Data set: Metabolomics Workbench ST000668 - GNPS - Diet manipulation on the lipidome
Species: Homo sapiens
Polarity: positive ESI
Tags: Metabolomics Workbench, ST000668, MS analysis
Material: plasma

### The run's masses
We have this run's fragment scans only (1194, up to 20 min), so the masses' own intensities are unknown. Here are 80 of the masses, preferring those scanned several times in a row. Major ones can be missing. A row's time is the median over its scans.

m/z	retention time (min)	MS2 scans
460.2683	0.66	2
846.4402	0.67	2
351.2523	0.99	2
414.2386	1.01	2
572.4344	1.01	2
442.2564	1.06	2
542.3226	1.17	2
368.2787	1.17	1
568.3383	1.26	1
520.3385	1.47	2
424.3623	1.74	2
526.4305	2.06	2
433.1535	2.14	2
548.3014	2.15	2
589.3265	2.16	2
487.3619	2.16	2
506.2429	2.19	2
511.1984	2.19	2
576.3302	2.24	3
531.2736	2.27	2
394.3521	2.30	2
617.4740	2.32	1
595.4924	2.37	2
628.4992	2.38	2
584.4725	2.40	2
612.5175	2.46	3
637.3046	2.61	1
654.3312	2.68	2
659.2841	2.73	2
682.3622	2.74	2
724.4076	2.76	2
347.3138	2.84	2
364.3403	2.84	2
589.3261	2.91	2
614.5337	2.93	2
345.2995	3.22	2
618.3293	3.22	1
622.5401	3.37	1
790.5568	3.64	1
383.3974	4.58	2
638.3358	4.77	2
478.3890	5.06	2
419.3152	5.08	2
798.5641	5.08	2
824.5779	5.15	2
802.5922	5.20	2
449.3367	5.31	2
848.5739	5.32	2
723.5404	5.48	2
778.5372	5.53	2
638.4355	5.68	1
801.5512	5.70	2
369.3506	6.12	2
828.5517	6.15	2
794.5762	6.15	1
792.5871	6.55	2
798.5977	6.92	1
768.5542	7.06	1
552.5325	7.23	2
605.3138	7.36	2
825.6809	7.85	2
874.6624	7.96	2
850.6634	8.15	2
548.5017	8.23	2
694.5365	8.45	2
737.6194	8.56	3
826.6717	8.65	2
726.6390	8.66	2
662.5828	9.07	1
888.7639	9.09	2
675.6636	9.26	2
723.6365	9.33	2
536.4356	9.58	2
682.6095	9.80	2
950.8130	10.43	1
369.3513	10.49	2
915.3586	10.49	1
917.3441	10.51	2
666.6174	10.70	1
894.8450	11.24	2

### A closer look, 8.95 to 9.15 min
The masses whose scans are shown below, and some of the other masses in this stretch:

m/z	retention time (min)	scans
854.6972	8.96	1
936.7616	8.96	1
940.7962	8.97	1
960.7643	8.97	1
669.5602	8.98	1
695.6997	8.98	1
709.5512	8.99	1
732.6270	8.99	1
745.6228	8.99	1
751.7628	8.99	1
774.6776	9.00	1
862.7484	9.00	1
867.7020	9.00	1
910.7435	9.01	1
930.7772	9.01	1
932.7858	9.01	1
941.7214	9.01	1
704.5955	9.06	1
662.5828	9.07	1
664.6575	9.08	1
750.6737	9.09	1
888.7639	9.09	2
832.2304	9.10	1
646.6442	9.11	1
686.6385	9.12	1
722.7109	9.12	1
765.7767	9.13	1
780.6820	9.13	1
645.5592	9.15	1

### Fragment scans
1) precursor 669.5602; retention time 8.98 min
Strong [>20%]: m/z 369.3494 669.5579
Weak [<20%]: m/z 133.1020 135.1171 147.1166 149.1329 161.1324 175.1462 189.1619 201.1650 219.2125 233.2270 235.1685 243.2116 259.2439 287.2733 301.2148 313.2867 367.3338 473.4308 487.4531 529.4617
Tentatively CC(C=CC1=C(C)CCCC1(C)C)=CC=CC(C)=CC(=O)OC1CCC2(C)C(=CCC3C2CCC2(C)C(C(C)CCCC(C)C)CCC32)C1 or a related isomer (C47H72O2, [M+H]+). (p = 0.50).
Assigned peaks: 669.5579 precursor; 487.4531 C33H59O2+ loss of C14H14; 369.3494 C27H45+; 301.2148 C20H29O2+; 161.1324 C12H17+; 147.1166 C11H15+; 135.1171 C10H15+
Candidates for C47H72O2 [M+H]+, with the chance of each: CC(C=CC1=C(C)CCCC1(C)C)=CC=CC(C)=CC(=O)OC1CCC2(C)C(=CCC3C2CCC2(C)C(C(C)CCCC(C)C)CCC32)C1 (0.26); CC(C=CC1=C(C)CCCC1(C)C)=CC=CC(C)=CC(=O)OC1CCC2(C)C(=CCC3C4CC(C(C)CCCC(C)C)CC4(C)CCC32)C1 (0.11); not listed (0.63)

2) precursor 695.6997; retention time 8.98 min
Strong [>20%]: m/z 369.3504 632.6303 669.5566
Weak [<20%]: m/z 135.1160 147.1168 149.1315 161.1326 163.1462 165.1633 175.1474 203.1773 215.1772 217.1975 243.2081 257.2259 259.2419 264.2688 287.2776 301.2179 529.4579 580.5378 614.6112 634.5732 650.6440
Neutral losses: C2H7N to 650.6440. Small ions: 147.1168 C11H15+.

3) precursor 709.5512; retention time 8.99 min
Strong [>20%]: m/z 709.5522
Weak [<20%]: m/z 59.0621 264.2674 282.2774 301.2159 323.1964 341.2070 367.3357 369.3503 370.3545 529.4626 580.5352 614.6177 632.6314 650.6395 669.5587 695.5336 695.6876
Likely the lipid CE 20:5;O (C47H74O3, [M+Na]+). This ion alone may not settle the call. (p = 0.87).
Assigned peaks: 709.5522 precursor; 529.4626 C35H61O3+ loss of C12H13Na; 341.2070 C20H30NaO3+; 323.1964 C20H28NaO2+; 301.2159 C20H29O2+

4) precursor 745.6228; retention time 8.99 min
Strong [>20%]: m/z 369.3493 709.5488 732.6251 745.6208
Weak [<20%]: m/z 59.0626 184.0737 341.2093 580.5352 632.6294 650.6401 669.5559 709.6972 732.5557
Tentative composition C42H86N2O6P+. A better scan would help confirm this. Some main peaks are unassigned, so the spectrum may be mixed.

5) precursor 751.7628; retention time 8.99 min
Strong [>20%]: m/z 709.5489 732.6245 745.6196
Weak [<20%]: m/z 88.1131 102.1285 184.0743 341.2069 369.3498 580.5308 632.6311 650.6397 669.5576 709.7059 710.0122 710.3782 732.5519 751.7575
Small ions: 102.1285 C6H16N+, 88.1131 C5H14N+.

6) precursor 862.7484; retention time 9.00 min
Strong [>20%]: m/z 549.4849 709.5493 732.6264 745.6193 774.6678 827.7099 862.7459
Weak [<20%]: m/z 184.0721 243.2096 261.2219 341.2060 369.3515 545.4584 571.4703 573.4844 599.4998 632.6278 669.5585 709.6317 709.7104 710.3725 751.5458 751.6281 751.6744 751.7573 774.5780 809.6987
Composition C53H100NO7+; not identified further. A better scan would help confirm this. (p = 0.92).
Assigned peaks: 862.7459 precursor; 827.7099 C53H95O6+ loss of H2O + NH3; 809.6987 C53H93O5+ loss of 2 H2O + NH3; 774.6678 C49H90O6+•; 751.6744 C47H91O6+ loss of C6H9NO; 745.6193 C46H83NO6+•; 732.6264 C46H84O6+•; 709.7104 C46H93O4+ loss of C7H7NO3; 573.4844 C37H65O4+; 549.4849 C35H65O4+; 545.4584 C35H61O4+; 369.3515 C27H45+; 261.2219 C18H29O+

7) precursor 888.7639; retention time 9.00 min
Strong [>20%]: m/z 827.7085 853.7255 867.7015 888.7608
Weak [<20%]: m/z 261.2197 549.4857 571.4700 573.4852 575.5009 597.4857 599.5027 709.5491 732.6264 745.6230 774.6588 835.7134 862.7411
Ion C55H102NO7+, likely [M+NH4]+ of C55H98O7; structure open. (p = 0.91). Class: Glycerolipids. A better scan would help confirm this.
Assigned peaks: 888.7608 precursor; 862.7411 C53H100NO7+ loss of C2H2; 853.7255 C55H97O6+ loss of H2O + NH3; 827.7085 C53H95O6+ loss of C2H7NO; 774.6588 C48H88NO6+ loss of C7H14O; 599.5027 C39H67O4+; 575.5009 C37H67O4+; 573.4852 C37H65O4+; 571.4700 C37H63O4+; 549.4857 C35H65O4+; 261.2197 C18H29O+

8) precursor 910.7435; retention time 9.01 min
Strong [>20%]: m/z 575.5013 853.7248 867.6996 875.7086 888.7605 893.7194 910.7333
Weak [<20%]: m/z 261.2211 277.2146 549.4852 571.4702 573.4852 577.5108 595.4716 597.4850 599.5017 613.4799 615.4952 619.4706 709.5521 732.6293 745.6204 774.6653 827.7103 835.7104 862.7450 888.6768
Ion C57H100NO7+, likely [M+NH4]+ of C57H96O7; structure open. (p = 0.88). Class: Glycerolipids. A better scan would help confirm this.
Assigned peaks: 893.7194 C57H97O7+ loss of NH3; 875.7086 C57H95O6+ loss of H2O + NH3; 867.6996 C55H95O7+ loss of C2H5N; 853.7248 C55H97O6+ loss of C2H3NO; 835.7104 C55H95O5+ loss of C2H5NO2; 827.7103 C53H95O6+ loss of C4H5NO; 613.4799 C39H65O5+; 599.5017 C39H67O4+; 597.4850 C39H65O4+; 575.5013 C37H67O4+; 573.4852 C37H65O4+; 571.4702 C37H63O4+; 549.4852 C35H65O4+

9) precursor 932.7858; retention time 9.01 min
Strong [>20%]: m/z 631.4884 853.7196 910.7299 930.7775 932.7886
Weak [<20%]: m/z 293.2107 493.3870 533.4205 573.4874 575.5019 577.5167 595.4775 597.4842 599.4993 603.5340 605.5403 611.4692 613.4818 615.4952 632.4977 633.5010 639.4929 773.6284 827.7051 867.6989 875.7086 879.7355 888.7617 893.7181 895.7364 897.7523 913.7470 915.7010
Composition C57H106NO8+; not identified further. A better scan would help confirm this.

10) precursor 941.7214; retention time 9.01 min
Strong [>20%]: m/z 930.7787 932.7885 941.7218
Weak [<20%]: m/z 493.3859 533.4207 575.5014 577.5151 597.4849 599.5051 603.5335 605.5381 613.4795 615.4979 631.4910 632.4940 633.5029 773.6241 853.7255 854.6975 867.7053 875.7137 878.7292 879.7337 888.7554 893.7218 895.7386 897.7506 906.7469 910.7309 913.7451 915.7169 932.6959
Tentative composition C59H98NaO7+. This ion alone may not settle the call.

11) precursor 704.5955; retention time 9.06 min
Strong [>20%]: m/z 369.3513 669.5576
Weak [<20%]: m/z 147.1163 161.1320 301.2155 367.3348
Appears at about the same time as scan 3, and together they fit one molecule, C47H74O3, as [M+Na]+ there and [M+NH4]+ here. [M+NH4]+ of CE 20:5;O, C47H74O3. (p = 0.94).
Assigned peaks: 669.5576 C47H73O2+ loss of H2O + NH3; 369.3513 C27H45+; 301.2155 C20H29O2+

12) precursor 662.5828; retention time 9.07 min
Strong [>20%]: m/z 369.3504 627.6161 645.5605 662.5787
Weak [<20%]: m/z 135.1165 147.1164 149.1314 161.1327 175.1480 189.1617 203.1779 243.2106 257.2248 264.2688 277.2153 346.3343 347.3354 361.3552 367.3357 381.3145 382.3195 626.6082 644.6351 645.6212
CE 18:4, C45H72O2, [M+NH4]+; cholesteryl ester by its class-specific fragments. The chain is known only by its carbons and double bonds.
Assigned peaks: 662.5787 precursor; 645.5605 C45H73O2+ loss of NH3; 381.3145 C27H41O+; 369.3504 C27H45+; 367.3357 C27H43+; 264.2688 C18H34N+; 161.1327 C12H17+; 147.1164 C11H15+; 135.1165 C10H15+

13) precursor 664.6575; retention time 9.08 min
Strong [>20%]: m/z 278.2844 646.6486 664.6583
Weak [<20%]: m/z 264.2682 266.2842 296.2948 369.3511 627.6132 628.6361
Composition C43H86NO3+; not identified further. (p = 1.00). Class: Sphingolipids.
Assigned peaks: 664.6583 precursor; 646.6486 C43H84NO2+ loss of H2O; 628.6361 C43H82NO+ loss of 2 H2O; 296.2948 C19H38NO+; 278.2844 C19H36N+; 264.2682 C18H34N+

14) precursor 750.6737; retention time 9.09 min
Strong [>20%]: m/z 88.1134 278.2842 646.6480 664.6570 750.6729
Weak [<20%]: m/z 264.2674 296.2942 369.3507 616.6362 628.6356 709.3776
Tentative formulas, best first: C50H88NO3+ 0.70. Under C50H88NO3+: assigned product ions: 646.6480 C43H84NO2+, 628.6356 C43H82NO+, 278.2842 C19H36N+, 264.2674 C18H34N+.

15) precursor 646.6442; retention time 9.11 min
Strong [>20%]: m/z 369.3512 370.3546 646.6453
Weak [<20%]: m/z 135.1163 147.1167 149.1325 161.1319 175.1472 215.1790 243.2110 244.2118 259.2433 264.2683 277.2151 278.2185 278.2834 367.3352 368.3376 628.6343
Tentative composition C43H84NO2+. Some main peaks are unassigned, so the spectrum may be mixed.

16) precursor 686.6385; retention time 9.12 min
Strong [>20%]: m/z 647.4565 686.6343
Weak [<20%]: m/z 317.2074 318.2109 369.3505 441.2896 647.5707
Composition C43H85NNaO3+; not identified further. This ion alone may not settle the call.

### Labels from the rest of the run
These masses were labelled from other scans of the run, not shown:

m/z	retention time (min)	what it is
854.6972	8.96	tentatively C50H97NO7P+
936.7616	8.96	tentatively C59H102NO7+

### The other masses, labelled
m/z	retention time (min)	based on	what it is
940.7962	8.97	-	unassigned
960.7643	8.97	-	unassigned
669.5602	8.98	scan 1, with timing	tentatively CC(C=CC1=C(C)CCCC1(C)C)=CC=CC(C)=CC(=O)OC1CCC2(C)C(=CCC3C2CCC2(C)C(C(C)CCCC(C)C)CCC32)C1 or an isomer, C47H72O2 [M+H]+, though it may just be [M+H-H2O]+ of the molecule that gives 704.5955 (CE 20:5;O)
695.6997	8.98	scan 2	unassigned
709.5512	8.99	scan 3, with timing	probably [M+Na]+ of the molecule that gives 704.5955 (CE 20:5;O)
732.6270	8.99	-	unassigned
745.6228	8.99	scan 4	tentatively C42H86N2O6P+ (the spectrum may be mixed)
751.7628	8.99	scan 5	unassigned
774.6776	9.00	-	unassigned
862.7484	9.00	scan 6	probably C53H100NO7+
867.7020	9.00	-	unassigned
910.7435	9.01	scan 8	probably C57H96O7 [M+NH4]+
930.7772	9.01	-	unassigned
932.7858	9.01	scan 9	probably C57H106NO8+
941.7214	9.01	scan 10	tentatively C59H98NaO7+
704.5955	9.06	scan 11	CE 20:5;O, C47H74O3 [M+NH4]+
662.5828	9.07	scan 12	CE 18:4, C45H72O2 [M+NH4]+
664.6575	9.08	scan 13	C43H86NO3+
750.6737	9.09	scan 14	unassigned
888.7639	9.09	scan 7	probably C55H98O7 [M+NH4]+
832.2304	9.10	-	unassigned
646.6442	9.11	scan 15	tentatively C43H84NO2+ (the spectrum may be mixed)
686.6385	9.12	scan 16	probably C43H85NNaO3+
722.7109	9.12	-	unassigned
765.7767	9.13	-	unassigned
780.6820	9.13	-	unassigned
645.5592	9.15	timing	probably [M+H]+ of the molecule that gives 662.5828 (CE 18:4)

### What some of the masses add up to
- At 9.06 min, 2 masses probably come from one molecule, CE 20:5;O (C47H74O3): 704.5955 [M+NH4]+ and 709.5512 [M+Na]+.
- At 9.07 min, 2 masses probably come from one molecule, CE 18:4 (C45H72O2): 662.5828 [M+NH4]+ and 645.5592 [M+H]+.